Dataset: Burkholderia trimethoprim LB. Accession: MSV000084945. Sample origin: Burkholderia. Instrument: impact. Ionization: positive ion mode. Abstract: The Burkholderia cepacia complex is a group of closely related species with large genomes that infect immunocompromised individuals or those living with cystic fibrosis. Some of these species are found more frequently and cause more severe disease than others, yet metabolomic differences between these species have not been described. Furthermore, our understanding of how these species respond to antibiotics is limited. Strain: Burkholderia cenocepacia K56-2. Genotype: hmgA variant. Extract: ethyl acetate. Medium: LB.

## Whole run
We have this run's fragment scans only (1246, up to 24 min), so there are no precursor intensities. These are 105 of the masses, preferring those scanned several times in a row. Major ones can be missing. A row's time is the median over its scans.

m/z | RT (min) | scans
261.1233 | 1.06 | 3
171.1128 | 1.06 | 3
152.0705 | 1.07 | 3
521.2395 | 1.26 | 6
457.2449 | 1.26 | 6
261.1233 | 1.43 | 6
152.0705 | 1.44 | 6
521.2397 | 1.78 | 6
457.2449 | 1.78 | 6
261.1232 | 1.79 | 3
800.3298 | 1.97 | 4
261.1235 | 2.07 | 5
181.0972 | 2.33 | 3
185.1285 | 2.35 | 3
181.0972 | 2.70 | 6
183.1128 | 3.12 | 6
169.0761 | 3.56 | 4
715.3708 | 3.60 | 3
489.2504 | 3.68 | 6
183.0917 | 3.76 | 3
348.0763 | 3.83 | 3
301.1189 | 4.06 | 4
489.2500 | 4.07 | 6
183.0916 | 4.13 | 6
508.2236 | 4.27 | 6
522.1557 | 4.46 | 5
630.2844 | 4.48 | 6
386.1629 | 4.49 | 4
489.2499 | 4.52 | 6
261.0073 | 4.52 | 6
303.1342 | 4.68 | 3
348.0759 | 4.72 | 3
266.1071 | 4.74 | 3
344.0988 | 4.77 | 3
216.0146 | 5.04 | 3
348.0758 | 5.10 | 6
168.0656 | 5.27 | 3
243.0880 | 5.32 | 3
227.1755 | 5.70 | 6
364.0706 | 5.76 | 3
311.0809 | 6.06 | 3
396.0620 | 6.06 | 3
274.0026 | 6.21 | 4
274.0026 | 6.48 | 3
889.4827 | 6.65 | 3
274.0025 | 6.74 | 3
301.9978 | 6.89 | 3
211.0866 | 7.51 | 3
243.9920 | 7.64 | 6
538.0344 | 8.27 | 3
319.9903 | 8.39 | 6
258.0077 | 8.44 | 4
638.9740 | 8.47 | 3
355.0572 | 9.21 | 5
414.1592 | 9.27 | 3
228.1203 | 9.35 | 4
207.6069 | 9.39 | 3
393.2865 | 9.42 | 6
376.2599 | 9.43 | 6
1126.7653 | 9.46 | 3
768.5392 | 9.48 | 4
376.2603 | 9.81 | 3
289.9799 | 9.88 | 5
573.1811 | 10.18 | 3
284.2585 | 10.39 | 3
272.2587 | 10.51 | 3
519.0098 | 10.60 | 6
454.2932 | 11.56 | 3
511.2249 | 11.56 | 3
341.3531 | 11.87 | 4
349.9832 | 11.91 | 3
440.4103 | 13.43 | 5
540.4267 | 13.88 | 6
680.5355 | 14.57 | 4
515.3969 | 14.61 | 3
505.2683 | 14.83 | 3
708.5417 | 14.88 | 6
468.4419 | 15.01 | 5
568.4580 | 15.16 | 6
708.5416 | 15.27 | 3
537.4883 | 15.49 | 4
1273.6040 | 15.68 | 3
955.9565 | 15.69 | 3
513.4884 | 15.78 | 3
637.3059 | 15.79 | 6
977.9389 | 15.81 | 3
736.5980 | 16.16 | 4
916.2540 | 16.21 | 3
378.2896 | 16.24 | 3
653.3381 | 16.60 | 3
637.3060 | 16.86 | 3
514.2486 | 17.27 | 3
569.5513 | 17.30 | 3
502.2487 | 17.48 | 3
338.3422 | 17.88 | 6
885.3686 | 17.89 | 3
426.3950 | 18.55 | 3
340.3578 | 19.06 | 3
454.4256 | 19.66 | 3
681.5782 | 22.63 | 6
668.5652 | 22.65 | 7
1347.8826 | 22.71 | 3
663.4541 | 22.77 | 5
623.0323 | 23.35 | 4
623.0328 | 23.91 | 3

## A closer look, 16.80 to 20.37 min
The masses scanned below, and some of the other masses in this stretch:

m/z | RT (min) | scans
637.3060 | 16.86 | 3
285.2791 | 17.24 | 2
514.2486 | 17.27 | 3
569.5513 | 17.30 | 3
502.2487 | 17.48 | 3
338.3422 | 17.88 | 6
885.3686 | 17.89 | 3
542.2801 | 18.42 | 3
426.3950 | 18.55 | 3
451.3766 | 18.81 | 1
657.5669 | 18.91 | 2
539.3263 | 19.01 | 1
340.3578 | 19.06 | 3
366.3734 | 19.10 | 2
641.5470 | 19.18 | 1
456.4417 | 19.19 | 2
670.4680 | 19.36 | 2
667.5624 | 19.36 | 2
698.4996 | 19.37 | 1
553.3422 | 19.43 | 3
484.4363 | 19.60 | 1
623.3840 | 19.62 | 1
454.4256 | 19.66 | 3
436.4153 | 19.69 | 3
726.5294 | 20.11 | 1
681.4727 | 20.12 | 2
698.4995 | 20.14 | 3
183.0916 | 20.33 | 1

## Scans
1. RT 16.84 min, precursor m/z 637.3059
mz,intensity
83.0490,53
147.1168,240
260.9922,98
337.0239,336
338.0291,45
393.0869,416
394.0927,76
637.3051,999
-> Fragments with one fitting formula: 147.1168 C11H15+, 83.0490 C5H7O+.

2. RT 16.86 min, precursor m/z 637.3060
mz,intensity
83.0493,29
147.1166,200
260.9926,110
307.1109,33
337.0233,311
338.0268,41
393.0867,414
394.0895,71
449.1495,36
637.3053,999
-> Fragments with one fitting formula: 147.1166 C11H15+, 83.0493 C5H7O+.

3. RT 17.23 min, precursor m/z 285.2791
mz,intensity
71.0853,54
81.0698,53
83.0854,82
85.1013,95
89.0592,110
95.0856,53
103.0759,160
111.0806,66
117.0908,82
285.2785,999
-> [M+H]+ of C18H36O2; a weak lead is stearic acid, CCCCCCCCCCCCCCCCCC(=O)O or something close to it. Class: Fatty Acyls.
Peak assignments:
- 71.0853 C5H11+
- 81.0698 C6H9+
- 83.0854 C6H11+
- 85.1013 C6H13+
- 95.0856 C7H11+
- 103.0759 C5H11O2+ (loss of C13H26)
- 111.0806 C7H11O+
- 117.0908 C6H13O2+ (loss of C12H24)
- 285.2785 precursor

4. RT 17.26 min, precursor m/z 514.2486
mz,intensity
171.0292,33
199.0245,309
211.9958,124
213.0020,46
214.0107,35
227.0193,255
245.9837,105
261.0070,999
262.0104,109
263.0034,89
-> Unassigned.

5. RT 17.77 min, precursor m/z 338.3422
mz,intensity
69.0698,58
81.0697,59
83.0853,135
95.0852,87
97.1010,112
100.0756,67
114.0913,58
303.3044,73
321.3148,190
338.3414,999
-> C22H44NO+; most likely C22H43NO as [M+H]+. No structure assigned. Class: Fatty Acyls.
Peak assignments:
- 69.0698 C5H9+
- 81.0697 C6H9+
- 83.0853 C6H11+
- 95.0852 C7H11+
- 97.1010 C7H13+
- 100.0756 C5H10NO+
- 114.0913 C6H12NO+
- 303.3044 C22H39+ (loss of H2O + NH3)
- 321.3148 C22H41O+ (loss of NH3)
- 338.3414 precursor

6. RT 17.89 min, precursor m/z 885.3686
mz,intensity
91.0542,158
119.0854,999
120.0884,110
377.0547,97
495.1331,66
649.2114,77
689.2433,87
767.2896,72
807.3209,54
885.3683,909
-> Tentatively CC(C)(c1ccccc1)c1ccc(OP2(=O)OCC3(CO2)COP(=O)(Oc2ccc(C(C)(C)c4ccccc4)cc2C(C)(C)c2ccccc2)OC3)c(C(C)(C)c2ccccc2)c1 (C53H58O8P2, [M+H]+). A better scan would help confirm this.
Peak assignments:
- 91.0542 C7H7+
- 119.0854 C9H11+
- 377.0547 C14H19O8P2+
- 495.1331 C23H29O8P2+
- 807.3209 C47H53O8P2+ (loss of C6H6)
- 885.3683 precursor
Candidates for C53H58O8P2 [M+H]+, with the chance of each:
- 0.52 CC(C)(c1ccccc1)c1ccc(OP2(=O)OCC3(CO2)COP(=O)(Oc2ccc(C(C)(C)c4ccccc4)cc2C(C)(C)c2ccccc2)OC3)c(C(C)(C)c2ccccc2)c1
- 0.48 something else

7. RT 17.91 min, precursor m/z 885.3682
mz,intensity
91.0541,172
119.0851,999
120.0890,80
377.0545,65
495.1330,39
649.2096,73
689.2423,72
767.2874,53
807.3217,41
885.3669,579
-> Tentatively CC(C)(c1ccccc1)c1ccc(OP2(=O)OCC3(CO2)COP(=O)(Oc2ccc(C(C)(C)c4ccccc4)cc2C(C)(C)c2ccccc2)OC3)c(C(C)(C)c2ccccc2)c1 (C53H58O8P2, [M+H]+). A better scan would help confirm this.
Peak assignments:
- 91.0541 C7H7+
- 119.0851 C9H11+
- 377.0545 C14H19O8P2+
- 649.2096 C35H39O8P2+
- 767.2874 C44H49O8P2+ (loss of C9H10)
- 807.3217 C47H53O8P2+ (loss of C6H6)
- 885.3669 precursor
Candidates for C53H58O8P2 [M+H]+, with the chance of each:
- 0.52 CC(C)(c1ccccc1)c1ccc(OP2(=O)OCC3(CO2)COP(=O)(Oc2ccc(C(C)(C)c4ccccc4)cc2C(C)(C)c2ccccc2)OC3)c(C(C)(C)c2ccccc2)c1
- 0.48 something else

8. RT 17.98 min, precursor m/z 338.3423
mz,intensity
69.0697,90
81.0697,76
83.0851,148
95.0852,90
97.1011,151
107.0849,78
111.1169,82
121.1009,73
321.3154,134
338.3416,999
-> C22H44NO+; most likely C22H43NO as [M+H]+. No structure assigned. Class: Fatty Acyls.
Peak assignments:
- 69.0697 C5H9+
- 81.0697 C6H9+
- 83.0851 C6H11+
- 95.0852 C7H11+
- 97.1011 C7H13+
- 107.0849 C8H11+
- 111.1169 C8H15+
- 121.1009 C9H13+
- 321.3154 C22H41O+ (loss of NH3)
- 338.3416 precursor

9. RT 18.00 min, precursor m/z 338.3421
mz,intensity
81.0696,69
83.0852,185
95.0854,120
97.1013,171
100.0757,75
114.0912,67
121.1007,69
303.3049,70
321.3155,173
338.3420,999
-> C22H44NO+; most likely C22H43NO as [M+H]+. No structure assigned. Class: Fatty Acyls.
Peak assignments:
- 81.0696 C6H9+
- 83.0852 C6H11+
- 95.0854 C7H11+
- 97.1013 C7H13+
- 100.0757 C5H10NO+
- 114.0912 C6H12NO+
- 121.1007 C9H13+
- 303.3049 C22H39+ (loss of H2O + NH3)
- 321.3155 C22H41O+ (loss of NH3)
- 338.3420 precursor

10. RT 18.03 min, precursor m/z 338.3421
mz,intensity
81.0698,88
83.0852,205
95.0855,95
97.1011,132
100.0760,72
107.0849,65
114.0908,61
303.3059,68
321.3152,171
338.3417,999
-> C22H44NO+; most likely C22H43NO as [M+H]+. No structure assigned. Class: Fatty Acyls.
Peak assignments:
- 81.0698 C6H9+
- 83.0852 C6H11+
- 95.0855 C7H11+
- 97.1011 C7H13+
- 100.0760 C5H10NO+
- 107.0849 C8H11+
- 114.0908 C6H12NO+
- 321.3152 C22H41O+ (loss of NH3)
- 338.3417 precursor

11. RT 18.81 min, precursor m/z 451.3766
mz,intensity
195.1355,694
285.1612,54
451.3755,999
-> The ion is C26H52NaO4+. Class: Prenol lipids.
Peak assignments:
- 195.1355 C10H20NaO2+
- 451.3755 precursor

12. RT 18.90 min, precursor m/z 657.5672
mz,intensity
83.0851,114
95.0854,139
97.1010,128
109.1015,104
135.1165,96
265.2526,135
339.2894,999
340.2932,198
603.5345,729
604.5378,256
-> Ion formula probably C39H77O7+.
Peak assignments:
- 83.0851 C6H11+
- 95.0854 C7H11+
- 97.1010 C7H13+
- 109.1015 C8H13+
- 135.1165 C10H15+
- 265.2526 C18H33O+
- 339.2894 C21H39O3+
- 603.5345 C39H71O4+ (loss of 3 H2O)

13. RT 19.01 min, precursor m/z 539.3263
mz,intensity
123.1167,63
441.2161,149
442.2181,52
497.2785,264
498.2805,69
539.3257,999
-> Formula candidates: C26H53O7P2+ 0.24. Losses from the precursor: C3H6 to 497.2785. Fragments with one fitting formula: 123.1167 C9H15+.

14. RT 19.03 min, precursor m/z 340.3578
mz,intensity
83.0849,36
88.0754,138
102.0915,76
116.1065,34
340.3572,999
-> [M+H]+ of C22H45NO; a weak lead is Docosanamide, CCCCCCCCCCCCCCCCCCCCCC(N)=O or something close to it. Class: Fatty Acyls.
Peak assignments:
- 83.0849 C6H11+
- 88.0754 C4H10NO+
- 102.0915 C5H12NO+
- 116.1065 C6H14NO+
- 340.3572 precursor

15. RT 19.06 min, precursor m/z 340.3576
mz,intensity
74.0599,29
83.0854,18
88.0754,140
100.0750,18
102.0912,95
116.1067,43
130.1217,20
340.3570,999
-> [M+H]+ of C22H45NO; a weak lead is Docosanamide, CCCCCCCCCCCCCCCCCCCCCC(N)=O or something close to it. Class: Fatty Acyls.
Peak assignments:
- 74.0599 C3H8NO+
- 83.0854 C6H11+
- 88.0754 C4H10NO+
- 100.0750 C5H10NO+
- 102.0912 C5H12NO+
- 116.1067 C6H14NO+
- 130.1217 C7H16NO+
- 340.3570 precursor

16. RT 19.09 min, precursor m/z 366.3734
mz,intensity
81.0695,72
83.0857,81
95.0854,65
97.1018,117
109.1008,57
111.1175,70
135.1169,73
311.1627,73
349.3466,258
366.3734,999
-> C24H48NO+; most likely C24H47NO as [M+H]+. No structure assigned.
Peak assignments:
- 81.0695 C6H9+
- 83.0857 C6H11+
- 95.0854 C7H11+
- 97.1018 C7H13+
- 109.1008 C8H13+
- 111.1175 C8H15+
- 135.1169 C10H15+
- 349.3466 C24H45O+ (loss of NH3)
- 366.3734 precursor

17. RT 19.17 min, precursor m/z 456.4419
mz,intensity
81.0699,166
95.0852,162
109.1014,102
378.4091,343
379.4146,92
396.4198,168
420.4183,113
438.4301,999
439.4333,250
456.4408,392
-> Probably Cer 28:0;O2, C28H57NO3, as [M+H]+.
Peak assignments:
- 81.0699 C6H9+
- 95.0852 C7H11+
- 109.1014 C8H13+
- 378.4091 C26H52N+ (loss of C2H6O3)
- 396.4198 C26H54NO+ (loss of C2H4O2)
- 420.4183 C28H54NO+ (loss of 2 H2O)
- 438.4301 C28H56NO2+ (loss of H2O)
- 456.4408 precursor

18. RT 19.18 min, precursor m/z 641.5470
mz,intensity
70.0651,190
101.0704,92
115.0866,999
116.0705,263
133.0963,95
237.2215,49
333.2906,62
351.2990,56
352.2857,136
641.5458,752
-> C37H73N2O6+; most likely C37H72N2O6 as [M+H]+. No structure assigned. Class: Carboxylic acids and derivatives.
Peak assignments:
- 70.0651 C4H8N+
- 101.0704 C4H9N2O+
- 115.0866 C5H11N2O+
- 116.0705 C5H10NO2+
- 133.0963 C5H13N2O2+
- 237.2215 C16H29O+
- 333.2906 C21H37N2O+
- 351.2990 C21H39N2O2+
- 352.2857 C24H36N2+•
- 641.5458 precursor

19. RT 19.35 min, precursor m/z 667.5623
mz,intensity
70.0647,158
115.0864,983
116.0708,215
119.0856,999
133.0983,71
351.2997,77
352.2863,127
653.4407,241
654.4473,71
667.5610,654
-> Ion formula probably C39H75N2O6+. Class: Carboxylic acids and derivatives.
Peak assignments:
- 70.0647 C4H8N+
- 115.0864 C5H11N2O+
- 116.0708 C5H10NO2+
- 119.0856 C9H11+
- 351.2997 C21H39N2O2+
- 352.2863 C24H36N2+•
- 667.5610 precursor

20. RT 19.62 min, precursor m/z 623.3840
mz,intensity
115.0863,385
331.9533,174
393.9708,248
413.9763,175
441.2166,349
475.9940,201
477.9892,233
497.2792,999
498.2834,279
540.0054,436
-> Fragments with one fitting formula: 115.0863 C5H11N2O+.

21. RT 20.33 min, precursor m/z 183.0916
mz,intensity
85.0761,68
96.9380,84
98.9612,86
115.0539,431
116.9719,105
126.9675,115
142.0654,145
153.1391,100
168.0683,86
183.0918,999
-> The ion is C12H11N2+.

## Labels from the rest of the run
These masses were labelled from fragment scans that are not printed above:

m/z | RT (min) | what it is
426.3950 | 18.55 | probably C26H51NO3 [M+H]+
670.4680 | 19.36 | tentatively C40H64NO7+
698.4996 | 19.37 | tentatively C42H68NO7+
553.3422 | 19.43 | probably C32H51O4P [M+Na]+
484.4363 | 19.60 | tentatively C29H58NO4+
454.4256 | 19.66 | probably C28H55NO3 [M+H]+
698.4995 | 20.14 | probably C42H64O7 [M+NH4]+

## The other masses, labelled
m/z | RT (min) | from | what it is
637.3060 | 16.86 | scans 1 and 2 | unknown
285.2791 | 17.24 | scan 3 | tentatively stearic acid or an isomer, C18H36O2 [M+H]+
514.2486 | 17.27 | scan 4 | unknown
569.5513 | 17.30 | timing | probably [2M+H]+ of the molecule that gives 285.2791 (tentatively stearic acid or an isomer)
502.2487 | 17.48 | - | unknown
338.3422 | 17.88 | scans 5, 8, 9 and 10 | probably C22H43NO [M+H]+
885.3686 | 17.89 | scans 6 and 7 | tentatively CC(C)(c1ccccc1)c1ccc(OP2(=O)OCC3(CO2)COP(=O)(Oc2ccc(C(C)(C)c4ccccc4)cc2C(C)(C)c2ccccc2)OC3)c(C(C)(C)c2ccccc2)c1, C53H58O8P2 [M+H]+, usually a lab contaminant
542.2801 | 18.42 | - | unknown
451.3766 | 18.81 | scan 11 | C26H52NaO4+
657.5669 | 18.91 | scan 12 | tentatively C39H77O7+
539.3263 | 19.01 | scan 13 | unknown
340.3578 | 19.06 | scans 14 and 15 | tentatively Docosanamide or an isomer, C22H45NO [M+H]+, usually a lab contaminant
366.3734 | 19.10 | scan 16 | probably C24H47NO [M+H]+
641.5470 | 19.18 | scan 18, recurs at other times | probably C37H72N2O6 [M+H]+ (perhaps background, or a peak's tail)
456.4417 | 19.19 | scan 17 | likely Cer 28:0;O2, C28H57NO3 [M+H]+
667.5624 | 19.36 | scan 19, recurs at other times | tentatively C39H75N2O6+ (perhaps background, or a peak's tail)
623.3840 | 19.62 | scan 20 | unknown
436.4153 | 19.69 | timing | probably [M+H-H2O]+ of the molecule that gives 454.4256 (C28H55NO3)
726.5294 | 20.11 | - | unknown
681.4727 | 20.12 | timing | probably [M+H]+ of the molecule that gives 698.4995 (C42H64O7)
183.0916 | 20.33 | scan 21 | probably C12H11N2+

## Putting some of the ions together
- At 17.24 min, 2 masses probably come from one molecule, tentatively stearic acid or an isomer (C18H36O2): 285.2791 [M+H]+ and 569.5513 [2M+H]+.
- At 19.66 min, 2 masses probably come from one molecule, C28H55NO3: 454.4256 [M+H]+ and 436.4153 [M+H-H2O]+.
- At 20.14 min, 2 masses probably come from one molecule, C42H64O7: 698.4995 [M+NH4]+ and 681.4727 [M+H]+.